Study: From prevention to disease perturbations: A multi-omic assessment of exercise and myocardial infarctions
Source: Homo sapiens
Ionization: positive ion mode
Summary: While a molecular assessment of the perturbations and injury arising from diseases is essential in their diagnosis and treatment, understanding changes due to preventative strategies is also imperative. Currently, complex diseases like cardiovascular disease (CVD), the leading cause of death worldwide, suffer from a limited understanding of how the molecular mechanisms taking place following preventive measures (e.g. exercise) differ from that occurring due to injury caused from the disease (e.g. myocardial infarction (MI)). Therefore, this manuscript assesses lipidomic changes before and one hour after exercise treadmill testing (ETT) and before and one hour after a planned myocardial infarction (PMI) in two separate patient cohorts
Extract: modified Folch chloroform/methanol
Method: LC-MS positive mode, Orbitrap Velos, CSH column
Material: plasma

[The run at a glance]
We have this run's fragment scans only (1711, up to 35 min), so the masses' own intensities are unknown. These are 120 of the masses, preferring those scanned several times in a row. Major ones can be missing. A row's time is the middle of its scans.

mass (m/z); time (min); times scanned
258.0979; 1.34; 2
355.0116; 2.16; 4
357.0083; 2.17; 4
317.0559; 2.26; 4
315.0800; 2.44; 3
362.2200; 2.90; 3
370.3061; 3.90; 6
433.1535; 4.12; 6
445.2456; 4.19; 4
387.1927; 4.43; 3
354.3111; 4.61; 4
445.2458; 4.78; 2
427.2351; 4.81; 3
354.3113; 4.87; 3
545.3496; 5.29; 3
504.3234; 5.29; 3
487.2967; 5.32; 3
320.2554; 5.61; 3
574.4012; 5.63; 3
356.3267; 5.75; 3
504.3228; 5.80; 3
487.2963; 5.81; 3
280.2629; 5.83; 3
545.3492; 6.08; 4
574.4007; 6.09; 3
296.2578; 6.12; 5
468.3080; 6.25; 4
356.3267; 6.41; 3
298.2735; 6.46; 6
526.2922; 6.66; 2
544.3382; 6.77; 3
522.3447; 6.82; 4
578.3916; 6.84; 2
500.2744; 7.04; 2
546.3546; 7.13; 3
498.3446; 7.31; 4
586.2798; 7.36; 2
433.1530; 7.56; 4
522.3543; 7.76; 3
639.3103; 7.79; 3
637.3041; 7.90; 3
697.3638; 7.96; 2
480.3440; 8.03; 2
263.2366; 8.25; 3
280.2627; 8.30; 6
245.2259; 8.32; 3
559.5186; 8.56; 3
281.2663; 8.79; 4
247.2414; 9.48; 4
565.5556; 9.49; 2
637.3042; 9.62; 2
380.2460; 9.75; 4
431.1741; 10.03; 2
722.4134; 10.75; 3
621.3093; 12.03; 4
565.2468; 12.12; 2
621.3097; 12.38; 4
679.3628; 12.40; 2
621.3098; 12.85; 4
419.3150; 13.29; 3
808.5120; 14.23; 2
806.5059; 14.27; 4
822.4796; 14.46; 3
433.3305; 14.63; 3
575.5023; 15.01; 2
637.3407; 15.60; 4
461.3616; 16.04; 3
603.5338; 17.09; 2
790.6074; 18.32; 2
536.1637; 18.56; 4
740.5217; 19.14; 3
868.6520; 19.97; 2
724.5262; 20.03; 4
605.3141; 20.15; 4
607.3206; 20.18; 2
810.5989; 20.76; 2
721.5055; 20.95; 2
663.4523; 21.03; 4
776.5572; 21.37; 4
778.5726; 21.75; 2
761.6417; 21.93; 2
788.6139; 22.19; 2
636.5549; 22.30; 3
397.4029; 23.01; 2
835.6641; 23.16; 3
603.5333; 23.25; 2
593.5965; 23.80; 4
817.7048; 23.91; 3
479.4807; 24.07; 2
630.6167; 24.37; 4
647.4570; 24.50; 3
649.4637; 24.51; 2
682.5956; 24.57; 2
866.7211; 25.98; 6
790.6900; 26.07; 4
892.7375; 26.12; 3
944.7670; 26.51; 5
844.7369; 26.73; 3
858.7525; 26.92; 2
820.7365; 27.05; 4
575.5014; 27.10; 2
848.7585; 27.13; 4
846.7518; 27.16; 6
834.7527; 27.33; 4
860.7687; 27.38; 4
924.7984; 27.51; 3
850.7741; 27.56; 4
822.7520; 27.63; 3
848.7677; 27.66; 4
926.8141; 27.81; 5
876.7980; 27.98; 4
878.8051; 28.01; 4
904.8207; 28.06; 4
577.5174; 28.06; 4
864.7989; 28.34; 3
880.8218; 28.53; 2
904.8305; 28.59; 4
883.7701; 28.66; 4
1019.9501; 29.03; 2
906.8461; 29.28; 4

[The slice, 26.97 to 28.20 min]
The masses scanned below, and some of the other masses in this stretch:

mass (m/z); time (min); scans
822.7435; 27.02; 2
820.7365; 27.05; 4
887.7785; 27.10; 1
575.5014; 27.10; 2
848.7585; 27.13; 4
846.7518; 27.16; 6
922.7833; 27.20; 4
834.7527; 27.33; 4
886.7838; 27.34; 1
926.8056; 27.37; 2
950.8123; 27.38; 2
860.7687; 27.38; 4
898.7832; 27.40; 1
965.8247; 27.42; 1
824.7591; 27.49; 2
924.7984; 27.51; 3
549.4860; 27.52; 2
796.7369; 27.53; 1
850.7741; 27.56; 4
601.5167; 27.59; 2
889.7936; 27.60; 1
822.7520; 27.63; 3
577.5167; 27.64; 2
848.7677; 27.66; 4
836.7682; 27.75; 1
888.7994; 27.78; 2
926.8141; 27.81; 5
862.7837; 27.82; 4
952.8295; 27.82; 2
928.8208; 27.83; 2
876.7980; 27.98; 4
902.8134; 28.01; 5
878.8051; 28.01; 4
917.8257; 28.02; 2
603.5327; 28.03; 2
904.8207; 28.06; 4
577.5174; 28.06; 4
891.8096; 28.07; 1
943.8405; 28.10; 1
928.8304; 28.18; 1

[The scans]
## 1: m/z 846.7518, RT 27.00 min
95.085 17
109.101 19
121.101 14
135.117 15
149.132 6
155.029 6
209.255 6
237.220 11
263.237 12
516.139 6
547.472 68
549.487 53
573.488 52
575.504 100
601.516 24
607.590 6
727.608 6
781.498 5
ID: [M+NH4]+ of TG 50:3, C53H96O6 (rule-based lipid annotation). Only the total of carbons and double bonds is known.
Fragment ions: 575.504: C37H67O4+; 573.488: C37H65O4+; 549.487: C35H65O4+; 547.472: C35H63O4+; 263.237: C18H31O+; 237.220: C16H29O+; 149.132: C11H17+; 135.117: C10H15+; 121.101: C9H13+; 109.101: C8H13+; 95.085: C7H11+

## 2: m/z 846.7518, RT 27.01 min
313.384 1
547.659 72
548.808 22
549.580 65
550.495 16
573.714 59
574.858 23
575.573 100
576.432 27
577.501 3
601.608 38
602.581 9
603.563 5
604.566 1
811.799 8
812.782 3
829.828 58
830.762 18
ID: Ion formula probably C53H100NO6+.

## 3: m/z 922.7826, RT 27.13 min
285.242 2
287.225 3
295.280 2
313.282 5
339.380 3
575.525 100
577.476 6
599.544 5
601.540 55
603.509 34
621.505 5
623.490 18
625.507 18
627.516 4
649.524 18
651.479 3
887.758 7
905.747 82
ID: Ion C59H104NO6+, likely [M+NH4]+ of C59H100O6; structure open. Likely class: Glycerolipids.
Fragment ions: 625.507: C40H67NO4+•; 623.490: C40H65NO4+•; 601.540: C36H73O6+; 575.525: C34H71O6+

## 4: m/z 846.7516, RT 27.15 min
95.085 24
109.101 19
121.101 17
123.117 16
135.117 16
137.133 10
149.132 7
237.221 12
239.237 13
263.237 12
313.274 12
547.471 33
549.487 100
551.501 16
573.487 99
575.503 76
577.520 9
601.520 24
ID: [M+NH4]+ of TG 50:3, C53H96O6 (rule-based lipid annotation). Sum composition; the individual chains are not resolved.
Fragment ions: 601.520: C39H69O4+; 577.520: C37H69O4+; 575.503: C37H67O4+; 573.487: C37H65O4+; 551.501: C35H67O4+; 549.487: C35H65O4+; 547.471: C35H63O4+; 313.274: C19H37O3+; 263.237: C18H31O+; 239.237: C16H31O+; 237.221: C16H29O+; 149.132: C11H17+; 137.133: C10H17+; 135.117: C10H15+; 123.117: C9H15+; 121.101: C9H13+; 109.101: C8H13+; 95.085: C7H11+

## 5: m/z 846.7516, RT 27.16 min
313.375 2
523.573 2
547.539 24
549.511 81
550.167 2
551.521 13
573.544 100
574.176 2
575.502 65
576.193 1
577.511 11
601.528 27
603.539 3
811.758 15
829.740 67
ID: The ion is C53H100NO6+. Likely class: Glycerolipids.
Fragment ions: 575.502: C37H67O4+; 573.544: C35H73O5+

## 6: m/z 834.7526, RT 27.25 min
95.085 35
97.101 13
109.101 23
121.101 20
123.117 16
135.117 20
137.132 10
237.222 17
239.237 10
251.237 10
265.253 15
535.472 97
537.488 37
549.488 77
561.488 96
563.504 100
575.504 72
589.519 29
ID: triacylglycerol; TG 49:2; C52H96O6; [M+NH4]+. Sum composition; the individual chains are not resolved.
Fragment ions: 589.519: C38H69O4+; 575.504: C37H67O4+; 563.504: C36H67O4+; 561.488: C36H65O4+; 549.488: C35H65O4+; 537.488: C34H65O4+; 535.472: C34H63O4+; 265.253: C18H33O+; 251.237: C17H31O+; 239.237: C16H31O+; 237.222: C16H29O+; 137.132: C10H17+; 135.117: C10H15+; 123.117: C9H15+; 121.101: C9H13+; 109.101: C8H13+; 97.101: C7H13+; 95.085: C7H11+

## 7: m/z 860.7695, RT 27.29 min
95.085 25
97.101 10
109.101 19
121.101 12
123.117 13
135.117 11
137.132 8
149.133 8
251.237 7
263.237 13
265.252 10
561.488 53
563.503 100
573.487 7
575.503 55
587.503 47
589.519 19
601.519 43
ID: [M+NH4]+ of TG 51:3, C54H98O6 (rule-based lipid annotation).
Fragment ions: 601.519: C39H69O4+; 589.519: C38H69O4+; 587.503: C38H67O4+; 575.503: C37H67O4+; 573.487: C37H65O4+; 563.503: C36H67O4+; 561.488: C36H65O4+; 265.252: C18H33O+; 263.237: C18H31O+; 251.237: C17H31O+; 149.133: C11H17+; 137.132: C10H17+; 135.117: C10H15+; 123.117: C9H15+; 121.101: C9H13+; 109.101: C8H13+; 97.101: C7H13+; 95.085: C7H11+

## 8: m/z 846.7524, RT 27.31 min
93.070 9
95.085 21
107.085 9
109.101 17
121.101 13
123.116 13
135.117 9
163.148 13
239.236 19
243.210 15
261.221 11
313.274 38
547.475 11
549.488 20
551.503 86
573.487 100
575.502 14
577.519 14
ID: [M+NH4]+ of TG 50:3, C53H96O6 (rule-based lipid annotation).
Fragment ions: 577.519: C37H69O4+; 575.502: C37H67O4+; 573.487: C37H65O4+; 551.503: C35H67O4+; 549.488: C35H65O4+; 313.274: C19H37O3+; 261.221: C18H29O+; 243.210: C18H27+; 239.236: C16H31O+; 163.148: C12H19+; 135.117: C10H15+; 123.116: C9H15+; 121.101: C9H13+; 109.101: C8H13+; 107.085: C8H11+; 95.085: C7H11+; 93.070: C7H9+

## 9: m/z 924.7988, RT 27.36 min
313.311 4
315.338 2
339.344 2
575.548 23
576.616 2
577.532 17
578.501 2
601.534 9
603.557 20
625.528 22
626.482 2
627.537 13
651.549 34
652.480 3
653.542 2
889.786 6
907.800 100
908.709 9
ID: The ion is C59H106NO6+. Likely class: Glycerolipids.
Fragment ions: 907.800: C59H105NO5+•; 603.557: C36H75O6+; 577.532: C41H69O+

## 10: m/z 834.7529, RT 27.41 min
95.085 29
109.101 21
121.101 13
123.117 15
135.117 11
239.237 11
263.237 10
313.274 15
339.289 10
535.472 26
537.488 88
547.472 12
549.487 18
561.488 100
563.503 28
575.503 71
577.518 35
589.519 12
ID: Lipid: TG 49:2 (C52H96O6, [M+NH4]+).
Fragment ions: 589.519: C38H69O4+; 577.518: C37H69O4+; 575.503: C37H67O4+; 563.503: C36H67O4+; 561.488: C36H65O4+; 549.487: C35H65O4+; 547.472: C35H63O4+; 537.488: C34H65O4+; 535.472: C34H63O4+; 339.289: C21H39O3+; 313.274: C19H37O3+; 263.237: C18H31O+; 239.237: C16H31O+; 135.117: C10H15+; 123.117: C9H15+; 121.101: C9H13+; 109.101: C8H13+; 95.085: C7H11+

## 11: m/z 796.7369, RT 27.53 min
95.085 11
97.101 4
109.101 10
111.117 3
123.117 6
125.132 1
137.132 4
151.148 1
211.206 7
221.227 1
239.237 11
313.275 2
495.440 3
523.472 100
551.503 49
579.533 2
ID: triacylglycerol; TG 46:0; C49H94O6; [M+NH4]+.
Fragment ions: 551.503: C35H67O4+; 523.472: C33H63O4+; 239.237: C16H31O+; 211.206: C14H27O+; 123.117: C9H15+; 109.101: C8H13+; 97.101: C7H13+; 95.085: C7H11+

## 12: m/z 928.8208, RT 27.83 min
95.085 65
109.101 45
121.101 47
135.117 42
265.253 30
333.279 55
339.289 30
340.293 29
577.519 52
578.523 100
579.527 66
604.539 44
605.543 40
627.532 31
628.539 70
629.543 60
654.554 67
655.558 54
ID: Ion formula probably C59H108NO6+. Likely class: Glycerolipids. The selected precursor is its M+2 isotope peak.

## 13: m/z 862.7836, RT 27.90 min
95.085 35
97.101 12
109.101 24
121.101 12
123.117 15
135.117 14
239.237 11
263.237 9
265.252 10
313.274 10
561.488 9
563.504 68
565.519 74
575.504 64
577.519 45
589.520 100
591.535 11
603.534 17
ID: triacylglycerol; TG 51:2; C54H100O6; [M+NH4]+. Sum composition; the individual chains are not resolved.
Fragment ions: 603.534: C39H71O4+; 591.535: C38H71O4+; 589.520: C38H69O4+; 577.519: C37H69O4+; 575.504: C37H67O4+; 565.519: C36H69O4+; 563.504: C36H67O4+; 561.488: C36H65O4+; 313.274: C19H37O3+; 265.252: C18H33O+; 263.237: C18H31O+; 239.237: C16H31O+; 135.117: C10H15+; 123.117: C9H15+; 121.101: C9H13+; 109.101: C8H13+; 97.101: C7H13+; 95.085: C7H11+

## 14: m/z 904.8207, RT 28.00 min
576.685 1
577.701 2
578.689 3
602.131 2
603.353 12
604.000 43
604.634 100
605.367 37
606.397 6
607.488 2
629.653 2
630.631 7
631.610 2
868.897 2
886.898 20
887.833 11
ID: The ion is C57H108NO6+. The selected precursor is its M+2 isotope peak.

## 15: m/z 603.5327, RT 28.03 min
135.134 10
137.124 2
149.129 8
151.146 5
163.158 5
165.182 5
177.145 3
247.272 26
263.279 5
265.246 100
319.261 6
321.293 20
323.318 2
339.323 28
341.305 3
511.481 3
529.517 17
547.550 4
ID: Ion formula probably C39H71O4+.

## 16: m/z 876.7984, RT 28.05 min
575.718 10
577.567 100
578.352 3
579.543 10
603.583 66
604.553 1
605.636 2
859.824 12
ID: The ion is C55H106NO6+. A better scan would help confirm this.

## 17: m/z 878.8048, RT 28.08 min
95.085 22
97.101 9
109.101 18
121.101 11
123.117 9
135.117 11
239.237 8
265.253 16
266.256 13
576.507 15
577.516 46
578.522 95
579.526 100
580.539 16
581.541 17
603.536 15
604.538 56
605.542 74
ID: The ion is C55H106NO6+. The selected precursor is its M+2 isotope peak.

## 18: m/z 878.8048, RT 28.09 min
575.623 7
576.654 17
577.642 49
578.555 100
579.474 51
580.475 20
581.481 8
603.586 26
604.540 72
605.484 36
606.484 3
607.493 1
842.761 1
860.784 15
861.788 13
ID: Ion formula probably C55H106NO6+. The selected precursor is its M+2 isotope peak.

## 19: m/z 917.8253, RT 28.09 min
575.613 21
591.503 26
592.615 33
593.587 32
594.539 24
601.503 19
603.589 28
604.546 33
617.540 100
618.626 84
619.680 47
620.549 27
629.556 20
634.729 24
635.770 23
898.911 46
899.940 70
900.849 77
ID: Ion formula probably C57H109N2O6+. A better scan would help confirm this.

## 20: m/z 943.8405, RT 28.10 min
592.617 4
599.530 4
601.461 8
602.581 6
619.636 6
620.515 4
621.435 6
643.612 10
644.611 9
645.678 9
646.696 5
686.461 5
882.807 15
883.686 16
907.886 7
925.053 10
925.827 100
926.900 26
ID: Ion formula probably C59H111N2O6+. This ion alone may not settle the call.

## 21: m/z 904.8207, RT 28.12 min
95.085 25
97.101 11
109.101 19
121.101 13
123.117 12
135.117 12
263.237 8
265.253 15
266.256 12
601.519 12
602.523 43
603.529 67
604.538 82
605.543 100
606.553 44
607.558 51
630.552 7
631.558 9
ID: Ion formula probably C57H108NO6+. The selected precursor is its M+2 isotope peak.

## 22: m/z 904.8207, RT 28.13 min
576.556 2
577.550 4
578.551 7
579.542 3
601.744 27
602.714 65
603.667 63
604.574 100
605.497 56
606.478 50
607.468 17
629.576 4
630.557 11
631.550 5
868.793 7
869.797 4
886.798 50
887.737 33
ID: Ion formula probably C57H108NO6+. The selected precursor is its M+2 isotope peak.

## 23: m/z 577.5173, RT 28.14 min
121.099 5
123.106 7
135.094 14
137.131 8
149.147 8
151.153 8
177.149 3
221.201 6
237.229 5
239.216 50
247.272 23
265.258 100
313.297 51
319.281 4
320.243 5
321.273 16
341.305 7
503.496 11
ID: Ion formula probably C37H69O4+. A better scan would help confirm this.

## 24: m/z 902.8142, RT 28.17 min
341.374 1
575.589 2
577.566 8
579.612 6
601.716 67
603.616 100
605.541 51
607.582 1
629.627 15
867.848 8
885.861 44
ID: Ion formula probably C57H108NO6+. A better scan would help confirm this.

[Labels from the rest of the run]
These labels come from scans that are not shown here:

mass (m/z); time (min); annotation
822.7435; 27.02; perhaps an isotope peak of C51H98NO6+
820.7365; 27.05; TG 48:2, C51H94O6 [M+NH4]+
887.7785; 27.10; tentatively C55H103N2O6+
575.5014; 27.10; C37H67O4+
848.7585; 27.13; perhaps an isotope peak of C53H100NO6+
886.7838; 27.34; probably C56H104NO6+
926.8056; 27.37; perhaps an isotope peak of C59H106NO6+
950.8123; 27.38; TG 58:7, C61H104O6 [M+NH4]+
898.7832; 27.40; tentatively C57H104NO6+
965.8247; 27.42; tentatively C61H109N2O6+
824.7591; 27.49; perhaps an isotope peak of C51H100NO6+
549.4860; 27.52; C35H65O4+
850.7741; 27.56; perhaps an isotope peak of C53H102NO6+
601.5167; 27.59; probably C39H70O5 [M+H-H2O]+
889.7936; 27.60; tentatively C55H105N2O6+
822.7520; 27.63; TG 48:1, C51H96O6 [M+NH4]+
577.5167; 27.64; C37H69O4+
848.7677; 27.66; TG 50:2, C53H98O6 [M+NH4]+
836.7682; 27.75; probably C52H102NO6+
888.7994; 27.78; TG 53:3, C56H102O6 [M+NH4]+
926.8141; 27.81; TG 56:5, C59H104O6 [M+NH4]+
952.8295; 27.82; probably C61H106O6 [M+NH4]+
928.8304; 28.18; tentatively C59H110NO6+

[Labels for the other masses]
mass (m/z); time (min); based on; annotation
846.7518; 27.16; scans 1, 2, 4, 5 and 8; TG 50:3, C53H96O6 [M+NH4]+
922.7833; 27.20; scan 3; probably C59H100O6 [M+NH4]+
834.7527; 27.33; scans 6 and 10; TG 49:2, C52H96O6 [M+NH4]+
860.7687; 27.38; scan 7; TG 51:3, C54H98O6 [M+NH4]+
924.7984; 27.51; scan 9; C59H106NO6+
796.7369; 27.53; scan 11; TG 46:0, C49H94O6 [M+NH4]+
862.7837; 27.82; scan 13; TG 51:2, C54H100O6 [M+NH4]+
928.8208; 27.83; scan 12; perhaps an isotope peak of C59H108NO6+
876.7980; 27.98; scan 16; probably C55H106NO6+
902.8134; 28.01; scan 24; tentatively C57H108NO6+
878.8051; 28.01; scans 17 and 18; perhaps an isotope peak of C55H106NO6+
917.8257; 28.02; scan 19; tentatively C57H109N2O6+
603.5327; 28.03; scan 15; tentatively C39H71O4+
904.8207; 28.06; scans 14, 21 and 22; perhaps an isotope peak of C57H108NO6+
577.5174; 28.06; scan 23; tentatively C37H69O4+
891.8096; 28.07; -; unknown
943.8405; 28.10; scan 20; tentatively C59H111N2O6+